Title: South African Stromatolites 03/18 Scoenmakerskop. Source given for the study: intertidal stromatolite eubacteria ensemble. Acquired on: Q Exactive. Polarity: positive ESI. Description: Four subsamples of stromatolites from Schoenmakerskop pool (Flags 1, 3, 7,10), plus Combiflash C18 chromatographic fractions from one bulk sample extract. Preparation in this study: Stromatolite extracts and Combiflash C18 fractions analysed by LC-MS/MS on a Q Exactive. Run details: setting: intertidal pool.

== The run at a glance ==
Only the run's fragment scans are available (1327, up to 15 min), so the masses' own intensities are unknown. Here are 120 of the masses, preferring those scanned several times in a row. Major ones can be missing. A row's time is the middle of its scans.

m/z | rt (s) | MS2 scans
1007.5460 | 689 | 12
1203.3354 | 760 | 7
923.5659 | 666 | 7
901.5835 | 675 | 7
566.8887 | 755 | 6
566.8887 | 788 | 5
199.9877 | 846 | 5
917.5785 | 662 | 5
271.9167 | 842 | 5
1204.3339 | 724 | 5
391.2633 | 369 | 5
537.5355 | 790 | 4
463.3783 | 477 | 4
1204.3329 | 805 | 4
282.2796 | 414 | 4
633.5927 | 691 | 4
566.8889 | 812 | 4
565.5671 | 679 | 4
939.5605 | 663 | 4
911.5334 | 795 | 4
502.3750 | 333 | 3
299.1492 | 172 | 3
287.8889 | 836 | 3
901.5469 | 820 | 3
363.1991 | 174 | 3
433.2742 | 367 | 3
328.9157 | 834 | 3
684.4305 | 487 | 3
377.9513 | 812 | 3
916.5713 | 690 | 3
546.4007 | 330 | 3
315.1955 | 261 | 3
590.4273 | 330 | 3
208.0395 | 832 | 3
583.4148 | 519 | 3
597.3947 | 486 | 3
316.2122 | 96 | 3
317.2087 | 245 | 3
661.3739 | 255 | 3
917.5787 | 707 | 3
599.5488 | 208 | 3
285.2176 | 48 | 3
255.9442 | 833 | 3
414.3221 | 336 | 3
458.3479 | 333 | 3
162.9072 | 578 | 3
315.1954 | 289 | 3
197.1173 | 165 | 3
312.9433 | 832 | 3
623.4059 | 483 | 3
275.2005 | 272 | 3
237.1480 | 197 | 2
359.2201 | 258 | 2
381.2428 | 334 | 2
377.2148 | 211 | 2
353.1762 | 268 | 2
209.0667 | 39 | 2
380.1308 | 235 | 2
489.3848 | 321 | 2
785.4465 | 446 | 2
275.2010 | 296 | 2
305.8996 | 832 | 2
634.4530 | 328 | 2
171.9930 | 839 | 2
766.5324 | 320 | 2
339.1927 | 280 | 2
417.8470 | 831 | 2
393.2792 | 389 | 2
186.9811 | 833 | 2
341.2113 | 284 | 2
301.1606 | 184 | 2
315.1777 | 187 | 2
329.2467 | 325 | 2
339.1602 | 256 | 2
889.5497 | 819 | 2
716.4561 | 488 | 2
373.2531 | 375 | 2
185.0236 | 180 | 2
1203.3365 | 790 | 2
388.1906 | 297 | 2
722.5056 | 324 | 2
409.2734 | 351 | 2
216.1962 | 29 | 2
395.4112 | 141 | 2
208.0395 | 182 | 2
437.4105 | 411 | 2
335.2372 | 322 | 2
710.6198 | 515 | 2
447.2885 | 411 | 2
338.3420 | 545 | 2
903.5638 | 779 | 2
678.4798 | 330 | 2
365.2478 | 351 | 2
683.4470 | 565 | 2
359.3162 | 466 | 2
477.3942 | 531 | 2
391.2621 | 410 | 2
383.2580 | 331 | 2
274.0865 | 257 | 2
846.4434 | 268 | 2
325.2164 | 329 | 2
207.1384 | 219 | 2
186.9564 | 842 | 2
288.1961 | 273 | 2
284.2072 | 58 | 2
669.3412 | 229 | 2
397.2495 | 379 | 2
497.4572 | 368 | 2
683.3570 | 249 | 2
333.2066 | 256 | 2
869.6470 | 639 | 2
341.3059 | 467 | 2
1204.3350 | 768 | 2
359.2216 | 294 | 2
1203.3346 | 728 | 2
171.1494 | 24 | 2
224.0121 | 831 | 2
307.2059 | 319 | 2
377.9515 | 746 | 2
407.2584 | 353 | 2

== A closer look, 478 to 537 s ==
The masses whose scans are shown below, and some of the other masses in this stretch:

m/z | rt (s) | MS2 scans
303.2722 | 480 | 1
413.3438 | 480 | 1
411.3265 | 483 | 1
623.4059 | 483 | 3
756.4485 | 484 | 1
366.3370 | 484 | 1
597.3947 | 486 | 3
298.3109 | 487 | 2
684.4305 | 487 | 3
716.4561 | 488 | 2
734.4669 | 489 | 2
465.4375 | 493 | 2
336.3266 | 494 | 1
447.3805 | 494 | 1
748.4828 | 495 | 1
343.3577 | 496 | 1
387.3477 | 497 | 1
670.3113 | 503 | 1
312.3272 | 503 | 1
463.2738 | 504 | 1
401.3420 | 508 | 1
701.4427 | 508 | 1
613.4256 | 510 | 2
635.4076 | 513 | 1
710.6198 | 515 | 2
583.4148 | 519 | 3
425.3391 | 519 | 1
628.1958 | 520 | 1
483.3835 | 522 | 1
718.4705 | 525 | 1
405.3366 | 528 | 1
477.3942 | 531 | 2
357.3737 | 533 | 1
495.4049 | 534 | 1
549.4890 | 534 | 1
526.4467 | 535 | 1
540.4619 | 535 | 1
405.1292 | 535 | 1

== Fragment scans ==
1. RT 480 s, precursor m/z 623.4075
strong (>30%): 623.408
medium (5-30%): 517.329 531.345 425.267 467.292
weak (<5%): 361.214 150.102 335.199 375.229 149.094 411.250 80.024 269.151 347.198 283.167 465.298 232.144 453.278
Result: Likely formula C40H56O4 ([M+Na]+, ion C40H56NaO4+). Likely class: Prenol lipids.
Candidates for C40H56O4 [M+Na]+, with the chance of each:
violaxanthin, CC(C=CC=C(C)C=CC12OC1(C)CC(O)CC2(C)C)=CC=CC=C(C)C=CC=C(C)C=CC12OC1(C)CC(O)CC2(C)C 0.06
capsorubin, CC(C=CC=C(C)C=CC(=O)C1(C)CC(O)CC1(C)C)=CC=CC=C(C)C=CC=C(C)C=CC(=O)C1(C)CC(O)CC1(C)C 0.05
9'-cis-neoxanthin, CC(C=C=C1C(C)(C)CC(O)CC1(C)O)=CC=CC(C)=CC=CC=C(C)C=CC=C(C)C=CC12OC1(C)CC(O)CC2(C)C 0.04
something else 0.85
Peaks:
623.408 = precursor
531.345 = C33H48NaO4+ (C7H8 lost)
517.329 = C32H46NaO4+ (C8H10 lost)
467.292 = C31H40NaO2+ (C9H16O2 lost)
425.267 = C25H38NaO4+ (C15H18 lost)
411.250 = C24H36NaO4+
375.229 = C24H32NaO2+
361.214 = C23H30NaO2+
347.198 = C22H28NaO2+
335.199 = C21H28NaO2+
283.167 = C17H24NaO2+
269.151 = C16H22NaO2+
149.094 = C8H14NaO+

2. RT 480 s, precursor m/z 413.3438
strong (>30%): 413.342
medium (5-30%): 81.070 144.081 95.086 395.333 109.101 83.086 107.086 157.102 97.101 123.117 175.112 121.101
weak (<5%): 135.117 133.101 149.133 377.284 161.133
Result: Ion formula C28H45O2+; adduct and structure open.
Candidates for C28H44O2 [M+H]+, with the chance of each:
1alpha-hydroxyvitamin D2, C=C1C(=CC=C2CCCC3(C)C2CCC3C(C)C=CC(C)C(C)C)CC(O)CC1O 0.05
3beta-hydroxyergosta-8,24(28)-dien-7-one, C=C(CCC(C)C1CCC2C3=C(CCC21C)C1(C)CCC(O)CC1CC3=O)C(C)C 0.05
something else 0.90
Peaks:
413.342 = precursor
175.112 = C12H15O+
161.133 = C12H17+
157.102 = C12H13+
149.133 = C11H17+
135.117 = C10H15+
133.101 = C10H13+
123.117 = C9H15+
121.101 = C9H13+
109.101 = C8H13+
107.086 = C8H11+
97.101 = C7H13+
95.086 = C7H11+
83.086 = C6H11+
81.070 = C6H9+

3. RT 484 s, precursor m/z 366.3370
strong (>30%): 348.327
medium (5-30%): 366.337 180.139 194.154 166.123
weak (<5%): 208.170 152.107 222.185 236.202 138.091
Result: Likely formula C23H43NO2 ([M+H]+, ion C23H44NO2+).
Peaks:
366.337 = precursor
348.327 = C23H42NO+ (H2O lost)
222.185 = C14H24NO+ (C9H20O lost)
208.170 = C13H22NO+ (C10H22O lost)
194.154 = C12H20NO+ (C11H24O lost)
180.139 = C11H18NO+ (C12H26O lost)
166.123 = C10H16NO+
152.107 = C9H14NO+

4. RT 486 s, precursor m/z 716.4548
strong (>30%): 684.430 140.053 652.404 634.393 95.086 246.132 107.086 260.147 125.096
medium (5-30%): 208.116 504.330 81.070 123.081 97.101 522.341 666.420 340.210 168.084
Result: Losses from the precursor: CH4O to 684.430. Low-mass fragments fit 125.096 C8H13O+, 123.081 C8H11O+, 107.086 C8H11+, 97.101 C7H13+, 95.086 C7H11+, 81.070 C6H9+. No confident formula. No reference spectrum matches.

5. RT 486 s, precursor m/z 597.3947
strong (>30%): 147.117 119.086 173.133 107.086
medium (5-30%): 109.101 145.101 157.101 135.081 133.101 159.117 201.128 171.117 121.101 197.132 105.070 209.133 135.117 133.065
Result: Ion formula C40H53O4+; adduct and structure open. Likely class: Prenol lipids.
Peaks:
209.133 = C16H17+
201.128 = C14H17O+
197.132 = C15H17+
173.133 = C13H17+
171.117 = C13H15+
159.117 = C12H15+
157.101 = C12H13+
147.117 = C11H15+
145.101 = C11H13+
135.117 = C10H15+
135.081 = C9H11O+
133.101 = C10H13+
133.065 = C9H9O+
121.101 = C9H13+
119.086 = C9H11+
109.101 = C8H13+
107.086 = C8H11+
105.070 = C8H9+

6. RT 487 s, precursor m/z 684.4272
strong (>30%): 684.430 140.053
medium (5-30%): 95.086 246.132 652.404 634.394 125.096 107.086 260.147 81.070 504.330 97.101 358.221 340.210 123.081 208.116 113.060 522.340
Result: Low-mass fragments fit 125.096 C8H13O+, 123.081 C8H11O+, 113.060 C6H9O2+, 107.086 C8H11+, 97.101 C7H13+, 95.086 C7H11+, 81.070 C6H9+. No confident formula. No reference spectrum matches.

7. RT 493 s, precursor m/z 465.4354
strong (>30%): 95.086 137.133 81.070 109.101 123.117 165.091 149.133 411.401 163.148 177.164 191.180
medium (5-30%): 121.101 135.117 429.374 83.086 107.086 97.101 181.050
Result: Low-mass fragments fit 163.148 C12H19+, 149.133 C11H17+, 137.133 C10H17+, 135.117 C10H15+, 123.117 C9H15+, 121.101 C9H13+, 109.101 C8H13+, 107.086 C8H11+, 97.101 C7H13+, 95.086 C7H11+, 83.086 C6H11+, 81.070 C6H9+. No confident formula. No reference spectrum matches.

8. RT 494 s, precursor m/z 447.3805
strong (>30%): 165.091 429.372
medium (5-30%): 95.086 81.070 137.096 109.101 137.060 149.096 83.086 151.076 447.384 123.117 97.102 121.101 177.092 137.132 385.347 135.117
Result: Low-mass fragments fit 151.076 C9H11O2+, 137.132 C10H17+, 137.096 C9H13O+, 135.117 C10H15+, 123.117 C9H15+, 121.101 C9H13+, 109.101 C8H13+, 97.102 C7H13+, 95.086 C7H11+, 83.086 C6H11+, 81.070 C6H9+. No confident formula. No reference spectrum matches.

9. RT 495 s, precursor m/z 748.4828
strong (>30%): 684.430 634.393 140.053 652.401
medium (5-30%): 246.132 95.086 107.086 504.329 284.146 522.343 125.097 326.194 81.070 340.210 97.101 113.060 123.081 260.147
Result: Low-mass fragments fit 125.097 C8H13O+, 123.081 C8H11O+, 113.060 C6H9O2+, 107.086 C8H11+, 97.101 C7H13+, 95.086 C7H11+, 81.070 C6H9+. No confident formula. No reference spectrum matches.

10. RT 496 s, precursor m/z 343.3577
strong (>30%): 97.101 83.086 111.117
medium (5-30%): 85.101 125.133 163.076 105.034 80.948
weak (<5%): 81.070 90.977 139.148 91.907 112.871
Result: Likely formula C22H46O2 ([M+H]+, ion C22H47O2+). Likely class: Fatty Acyls.
Peaks:
125.133 = C9H17+
111.117 = C8H15+
97.101 = C7H13+
85.101 = C6H13+
83.086 = C6H11+

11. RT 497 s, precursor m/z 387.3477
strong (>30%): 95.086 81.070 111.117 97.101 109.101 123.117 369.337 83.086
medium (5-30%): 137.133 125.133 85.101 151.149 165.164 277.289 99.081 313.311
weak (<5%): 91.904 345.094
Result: Likely formula C23H46O4 ([M+H]+, ion C23H47O4+). Likely class: Fatty Acyls.
Candidates for C23H46O4 [M+H]+, with the chance of each:
CCCCCCCCCCCCCCCCCC(O)CC(O)COC(C)=O (in silico) 0.19
something else 0.81
Peaks:
369.337 = C23H45O3+ (H2O lost)
313.311 = C20H41O2+ (C3H6O2 lost)
277.289 = C20H37+
165.164 = C12H21+
151.149 = C11H19+
137.133 = C10H17+
125.133 = C9H17+
123.117 = C9H15+
111.117 = C8H15+
109.101 = C8H13+
99.081 = C6H11O+
97.101 = C7H13+
95.086 = C7H11+
85.101 = C6H13+
83.086 = C6H11+
81.070 = C6H9+

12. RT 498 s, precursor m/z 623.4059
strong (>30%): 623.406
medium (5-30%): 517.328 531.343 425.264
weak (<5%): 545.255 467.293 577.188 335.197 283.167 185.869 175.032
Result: Likely formula C40H56O4 ([M+Na]+, ion C40H56NaO4+). Likely class: Prenol lipids.
Candidates for C40H56O4 [M+Na]+, with the chance of each:
violaxanthin, CC(C=CC=C(C)C=CC12OC1(C)CC(O)CC2(C)C)=CC=CC=C(C)C=CC=C(C)C=CC12OC1(C)CC(O)CC2(C)C 0.06
capsorubin, CC(C=CC=C(C)C=CC(=O)C1(C)CC(O)CC1(C)C)=CC=CC=C(C)C=CC=C(C)C=CC(=O)C1(C)CC(O)CC1(C)C 0.05
9'-cis-neoxanthin, CC(C=C=C1C(C)(C)CC(O)CC1(C)O)=CC=CC(C)=CC=CC=C(C)C=CC=C(C)C=CC12OC1(C)CC(O)CC2(C)C 0.04
something else 0.85
Peaks:
623.406 = precursor
531.343 = C33H48NaO4+ (C7H8 lost)
517.328 = C32H46NaO4+ (C8H10 lost)
283.167 = C17H24NaO2+

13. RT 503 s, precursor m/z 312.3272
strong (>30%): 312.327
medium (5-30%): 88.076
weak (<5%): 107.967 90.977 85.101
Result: Tentative composition C20H42NO+.
Candidates for C20H41NO [M+H]+, with the chance of each:
4-hexadecylmorpholine, CCCCCCCCCCCCCCCCN1CCOCC1 0.06
N-hexadecylbutanamide, CCCCCCCCCCCCCCCCNC(=O)CCC 0.04
something else 0.90
Peaks:
312.327 = precursor
88.076 = C4H10NO+

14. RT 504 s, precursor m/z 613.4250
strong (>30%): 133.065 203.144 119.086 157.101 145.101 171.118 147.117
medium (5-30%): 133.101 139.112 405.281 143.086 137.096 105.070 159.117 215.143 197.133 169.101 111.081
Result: Tentative composition C41H57O4+. Likely class: Prenol lipids.
Peaks:
215.143 = C15H19O+
203.144 = C14H19O+
197.133 = C15H17+
171.118 = C13H15+
169.101 = C13H13+
159.117 = C12H15+
157.101 = C12H13+
147.117 = C11H15+
145.101 = C11H13+
143.086 = C11H11+
139.112 = C9H15O+
137.096 = C9H13O+
133.101 = C10H13+
133.065 = C9H9O+
119.086 = C9H11+
111.081 = C7H11O+
105.070 = C8H9+

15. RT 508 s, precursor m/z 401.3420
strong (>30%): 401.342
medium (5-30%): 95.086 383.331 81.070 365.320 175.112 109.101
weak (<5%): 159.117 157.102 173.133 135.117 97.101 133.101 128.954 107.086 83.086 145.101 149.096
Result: Level 3: C27H44O2 | [M+H]+ | 7-Oxocholesterol or isomer | CC(C)CCCC(C)C1CCC2C3C(=O)C=C4CC(O)CCC4(C)C3CCC12C Could also be Calcidiol (C=C1CCC(O)CC1=CC=C1CCCC2(C)C1CCC2C(C)CCCC(C)(C)O). Class: Steroids and steroid derivatives.
Peaks:
401.342 = precursor
383.331 = C27H43O+ (H2O lost)
365.320 = C27H41+ (2 H2O lost)
175.112 = C12H15O+
173.133 = C13H17+
159.117 = C12H15+
157.102 = C12H13+
149.096 = C10H13O+
145.101 = C11H13+
135.117 = C10H15+
133.101 = C10H13+
109.101 = C8H13+
107.086 = C8H11+
95.086 = C7H11+
83.086 = C6H11+
81.070 = C6H9+

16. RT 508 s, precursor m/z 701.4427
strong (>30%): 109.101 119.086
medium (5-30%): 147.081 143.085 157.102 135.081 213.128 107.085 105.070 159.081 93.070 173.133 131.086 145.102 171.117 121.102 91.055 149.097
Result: Tentatively Fcoxanthin acetate, CC(=O)OC1CC(C)(C)C(=C=CC(C)=CC=CC(C)=CC=CC=C(C)C=CC=C(C)C(=O)CC23OC2(C)CC(OC(C)=O)CC3(C)C)C(C)(O)C1 or a related isomer (C44H60O7, [M+H]+). Likely class: Prenol lipids.
Candidates for C44H60O7 [M+H]+, with the chance of each:
Fcoxanthin acetate, CC(=O)OC1CC(C)(C)C(=C=CC(C)=CC=CC(C)=CC=CC=C(C)C=CC=C(C)C(=O)CC23OC2(C)CC(OC(C)=O)CC3(C)C)C(C)(O)C1 0.14
CC(=O)OC1CC(C)(C)C(=C=CC(C)=CC=CC(C)=CC=CC=C(C)C=CC=C(C)C(=O)CC23OC2(C)CC(O)CC3(C)C)C(C)(OC(C)=O)C1 (in silico) 0.04
something else 0.82
Peaks:
213.128 = C15H17O+
173.133 = C13H17+
171.117 = C13H15+
159.081 = C11H11O+
157.102 = C12H13+
149.097 = C10H13O+
147.081 = C10H11O+
145.102 = C11H13+
143.085 = C11H11+
135.081 = C9H11O+
131.086 = C10H11+
121.102 = C9H13+
119.086 = C9H11+
109.101 = C8H13+
107.085 = C8H11+
105.070 = C8H9+
93.070 = C7H9+
91.055 = C7H7+

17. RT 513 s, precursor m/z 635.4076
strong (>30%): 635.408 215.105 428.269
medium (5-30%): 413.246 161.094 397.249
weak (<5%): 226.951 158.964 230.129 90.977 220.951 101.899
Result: Likely formula C41H56O4 ([M+Na]+, ion C41H56NaO4+). Another ion of the same compound would help confirm this.
Peaks:
635.408 = precursor
428.269 = C28H37NaO2+•
397.249 = C27H34NaO+
215.105 = C12H16NaO2+
161.094 = C9H14NaO+

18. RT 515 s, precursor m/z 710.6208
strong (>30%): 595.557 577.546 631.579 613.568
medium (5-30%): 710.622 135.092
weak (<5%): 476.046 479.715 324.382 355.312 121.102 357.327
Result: Low-mass fragments fit 135.092 C8H11N2+. Tentative formulas, best first: C45H80N3O3+ 0.11. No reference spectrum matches.

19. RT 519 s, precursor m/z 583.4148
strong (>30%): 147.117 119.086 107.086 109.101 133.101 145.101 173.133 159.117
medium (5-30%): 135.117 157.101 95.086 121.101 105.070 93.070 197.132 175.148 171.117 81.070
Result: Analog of Astaxanthin (CC(C=CC=C(C)C=CC1C(C)C(=O)C(=O)CC1(C)C)=CC=CC=C(C)C=CC=C(C)C=CC1C(C)C(=O)C(=O)CC1(C)C); mass difference -13.9793, +H2 -O. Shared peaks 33, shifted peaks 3. Likely C40H54O3, observed as [M+H]+. Probably a carbonyl reduced to CH2; the site is not known. The scaffold is a hypothesis.
Peaks:
197.132 = C15H17+
175.148 = C13H19+
173.133 = C13H17+
171.117 = C13H15+
159.117 = C12H15+
157.101 = C12H13+
147.117 = C11H15+
145.101 = C11H13+
135.117 = C10H15+
133.101 = C10H13+
121.101 = C9H13+
119.086 = C9H11+
109.101 = C8H13+
107.086 = C8H11+
105.070 = C8H9+
95.086 = C7H11+
93.070 = C7H9+
81.070 = C6H9+

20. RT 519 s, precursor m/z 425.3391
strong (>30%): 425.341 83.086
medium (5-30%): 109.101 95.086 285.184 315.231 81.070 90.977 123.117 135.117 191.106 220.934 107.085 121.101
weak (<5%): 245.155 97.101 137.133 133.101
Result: Low-mass fragments fit 137.133 C10H17+, 135.117 C10H15+, 133.101 C10H13+, 123.117 C9H15+, 121.101 C9H13+, 109.101 C8H13+, 107.085 C8H11+, 97.101 C7H13+, 95.086 C7H11+, 83.086 C6H11+, 81.070 C6H9+. Tentative formulas, best first: C24H45N2O4+ 0.10. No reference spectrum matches.

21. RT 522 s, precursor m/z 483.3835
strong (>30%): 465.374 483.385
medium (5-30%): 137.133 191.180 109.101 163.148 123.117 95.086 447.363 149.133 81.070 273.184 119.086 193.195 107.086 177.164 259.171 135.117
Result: Likely formula C32H50O3 ([M+H]+, ion C32H51O3+).
Candidates for C32H50O3 [M+H]+, with the chance of each:
C=C(C)C1CCC2(C=CC(=O)O)CCC3(C)C(CCC4C5(C)CCC(O)C(C)(C)C5CCC43C)C12 0.10
CCC(=O)C12CCC3(C)C(CCC4C5(C)CCC(O)C(C)(C)C5CCC43C)C1=C(C(C)C)C(=O)C2 0.04
something else 0.86
Peaks:
483.385 = precursor
465.374 = C32H49O2+ (H2O lost)
447.363 = C32H47O+ (2 H2O lost)
273.184 = C18H25O2+
193.195 = C14H25+
191.180 = C14H23+
177.164 = C13H21+
163.148 = C12H19+
149.133 = C11H17+
137.133 = C10H17+
135.117 = C10H15+
123.117 = C9H15+
119.086 = C9H11+
109.101 = C8H13+
107.086 = C8H11+
95.086 = C7H11+
81.070 = C6H9+

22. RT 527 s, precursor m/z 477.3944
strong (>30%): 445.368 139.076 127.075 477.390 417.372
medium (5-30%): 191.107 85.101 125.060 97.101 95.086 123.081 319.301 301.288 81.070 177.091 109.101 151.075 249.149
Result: Ion formula C30H53O4+; adduct and structure open.
Peaks:
477.390 = precursor
445.368 = C29H49O3+ (CH4O lost)
417.372 = C28H49O2+ (C2H4O2 lost)
319.301 = C22H39O+ (C8H14O3 lost)
301.288 = C22H37+ (C8H16O4 lost)
249.149 = C15H21O3+
191.107 = C12H15O2+
177.091 = C11H13O2+
151.075 = C9H11O2+
139.076 = C8H11O2+
127.075 = C7H11O2+
125.060 = C7H9O2+
123.081 = C8H11O+
109.101 = C8H13+
97.101 = C7H13+
95.086 = C7H11+
85.101 = C6H13+
81.070 = C6H9+

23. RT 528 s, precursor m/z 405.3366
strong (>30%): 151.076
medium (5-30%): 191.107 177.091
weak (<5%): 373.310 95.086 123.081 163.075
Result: Tentative composition C26H45O3+.
Peaks:
373.310 = C25H41O2+ (CH4O lost)
191.107 = C12H15O2+
177.091 = C11H13O2+
151.076 = C9H11O2+

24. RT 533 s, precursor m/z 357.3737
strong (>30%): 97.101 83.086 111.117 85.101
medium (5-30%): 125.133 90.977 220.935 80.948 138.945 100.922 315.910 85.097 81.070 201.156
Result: Tentative formulas, best first: C23H49O2+ 0.61. The first would be C23H48O2 as [M+H]+. Assuming C23H49O2+: assigned product ions: 125.133 C9H17+, 111.117 C8H15+, 97.101 C7H13+, 85.101 C6H13+, 83.086 C6H11+, 81.070 C6H9+. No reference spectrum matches.

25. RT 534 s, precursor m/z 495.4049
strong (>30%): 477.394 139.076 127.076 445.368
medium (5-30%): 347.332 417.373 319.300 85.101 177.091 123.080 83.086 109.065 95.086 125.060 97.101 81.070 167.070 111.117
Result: Ion formula C30H55O5+; adduct and structure open.
Peaks:
477.394 = C30H53O4+ (H2O lost)
445.368 = C29H49O3+
417.373 = C28H49O2+ (C2H6O3 lost)
347.332 = C24H43O+ (C6H12O4 lost)
319.300 = C22H39O+ (C8H16O4 lost)
177.091 = C11H13O2+
167.070 = C9H11O3+
139.076 = C8H11O2+
127.076 = C7H11O2+
125.060 = C7H9O2+
123.080 = C8H11O+
111.117 = C8H15+
109.065 = C7H9O+
97.101 = C7H13+
95.086 = C7H11+
85.101 = C6H13+
83.086 = C6H11+
81.070 = C6H9+

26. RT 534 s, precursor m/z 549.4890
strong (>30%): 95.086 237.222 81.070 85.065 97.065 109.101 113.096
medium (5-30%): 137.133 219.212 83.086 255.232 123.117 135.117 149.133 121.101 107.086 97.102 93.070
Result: Ion formula C35H65O4+; adduct and structure open.
Peaks:
255.232 = C16H31O2+
237.222 = C16H29O+
149.133 = C11H17+
137.133 = C10H17+
135.117 = C10H15+
123.117 = C9H15+
121.101 = C9H13+
113.096 = C7H13O+
109.101 = C8H13+
107.086 = C8H11+
97.102 = C7H13+
97.065 = C6H9O+
95.086 = C7H11+
93.070 = C7H9+
85.065 = C5H9O+
83.086 = C6H11+
81.070 = C6H9+

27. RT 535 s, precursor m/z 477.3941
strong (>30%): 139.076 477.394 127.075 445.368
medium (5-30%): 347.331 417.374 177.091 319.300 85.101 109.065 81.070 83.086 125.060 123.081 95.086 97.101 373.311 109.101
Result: Ion formula C30H53O4+; adduct and structure open.
Peaks:
477.394 = precursor
445.368 = C29H49O3+ (CH4O lost)
417.374 = C28H49O2+ (C2H4O2 lost)
373.311 = C25H41O2+ (C5H12O2 lost)
347.331 = C24H43O+ (C6H10O3 lost)
319.300 = C22H39O+ (C8H14O3 lost)
177.091 = C11H13O2+
139.076 = C8H11O2+
127.075 = C7H11O2+
125.060 = C7H9O2+
123.081 = C8H11O+
109.101 = C8H13+
109.065 = C7H9O+
97.101 = C7H13+
95.086 = C7H11+
85.101 = C6H13+
83.086 = C6H11+
81.070 = C6H9+

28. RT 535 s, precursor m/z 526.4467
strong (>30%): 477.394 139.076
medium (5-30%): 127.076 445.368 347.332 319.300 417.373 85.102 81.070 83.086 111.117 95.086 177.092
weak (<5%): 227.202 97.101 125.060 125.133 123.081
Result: Ion formula C31H60NO5+; adduct and structure open.
Peaks:
477.394 = C30H53O4+
445.368 = C29H49O3+
417.373 = C28H49O2+
347.332 = C24H43O+ (C7H17NO4 lost)
319.300 = C22H39O+
227.202 = C14H27O2+
177.092 = C11H13O2+
139.076 = C8H11O2+
127.076 = C7H11O2+
125.060 = C7H9O2+
111.117 = C8H15+
97.101 = C7H13+
95.086 = C7H11+
85.102 = C6H13+
83.086 = C6H11+
81.070 = C6H9+

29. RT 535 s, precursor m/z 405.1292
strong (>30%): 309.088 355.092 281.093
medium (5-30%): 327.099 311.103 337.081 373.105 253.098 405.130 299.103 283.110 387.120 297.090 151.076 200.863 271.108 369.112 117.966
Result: Tentative formulas, best first: C19H21N2O8+ 0.83. The first would be C19H20N2O8 as [M+H]+. Assuming C19H21N2O8+: fragments: 387.120 C19H19N2O7+, 373.105 C18H17N2O7+, 355.092 C18H15N2O6+, 337.081 C18H13N2O5+, 327.099 C17H15N2O5+, 311.103 C17H15N2O4+, 309.088 C17H13N2O4+, 299.103 C16H15N2O4+, 281.093 C16H13N2O3+, 271.108 C15H15N2O3+, 253.098 C15H13N2O2+, 151.076 C9H11O2+. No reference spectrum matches.

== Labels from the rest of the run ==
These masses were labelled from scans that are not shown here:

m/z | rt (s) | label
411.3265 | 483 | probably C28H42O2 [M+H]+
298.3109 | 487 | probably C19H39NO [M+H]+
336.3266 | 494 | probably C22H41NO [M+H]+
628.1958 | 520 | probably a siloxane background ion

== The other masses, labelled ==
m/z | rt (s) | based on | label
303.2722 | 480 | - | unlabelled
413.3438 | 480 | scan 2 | C28H45O2+
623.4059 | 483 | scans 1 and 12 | probably C40H56O4 [M+Na]+
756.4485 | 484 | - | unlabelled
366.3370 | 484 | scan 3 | probably C23H43NO2 [M+H]+
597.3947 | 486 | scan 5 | C40H53O4+
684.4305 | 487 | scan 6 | unlabelled
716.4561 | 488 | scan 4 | unlabelled
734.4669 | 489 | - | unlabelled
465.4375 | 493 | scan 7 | unlabelled
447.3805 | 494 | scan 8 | unlabelled
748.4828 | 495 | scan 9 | unlabelled
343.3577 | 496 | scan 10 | probably C22H46O2 [M+H]+
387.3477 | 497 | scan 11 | probably C23H46O4 [M+H]+
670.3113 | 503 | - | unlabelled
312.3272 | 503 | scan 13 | tentatively C20H42NO+
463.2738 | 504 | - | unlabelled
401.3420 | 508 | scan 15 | tentatively 7-Oxocholesterol or an isomer, C27H44O2 [M+H]+
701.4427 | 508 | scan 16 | tentatively Fcoxanthin acetate or an isomer, C44H60O7 [M+H]+
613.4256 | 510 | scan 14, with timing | probably [M+H]+ of the molecule that gives 635.4076 (C41H56O4)
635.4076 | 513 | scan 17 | probably C41H56O4 [M+Na]+
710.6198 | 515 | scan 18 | unlabelled
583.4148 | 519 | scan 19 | probably C40H54O3 [M+H]+
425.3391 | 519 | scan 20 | unlabelled
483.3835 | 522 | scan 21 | probably C32H50O3 [M+H]+
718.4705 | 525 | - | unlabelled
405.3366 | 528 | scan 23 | tentatively C26H45O3+
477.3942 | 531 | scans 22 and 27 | C30H53O4+
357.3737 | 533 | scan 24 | unlabelled
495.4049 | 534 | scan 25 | C30H55O5+
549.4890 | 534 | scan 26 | C35H65O4+
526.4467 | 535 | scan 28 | C31H60NO5+
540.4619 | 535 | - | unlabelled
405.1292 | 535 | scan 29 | unlabelled

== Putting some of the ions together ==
- At 513 s, 2 masses probably come from one molecule, C41H56O4: 635.4076 [M+Na]+ and 613.4256 [M+H]+.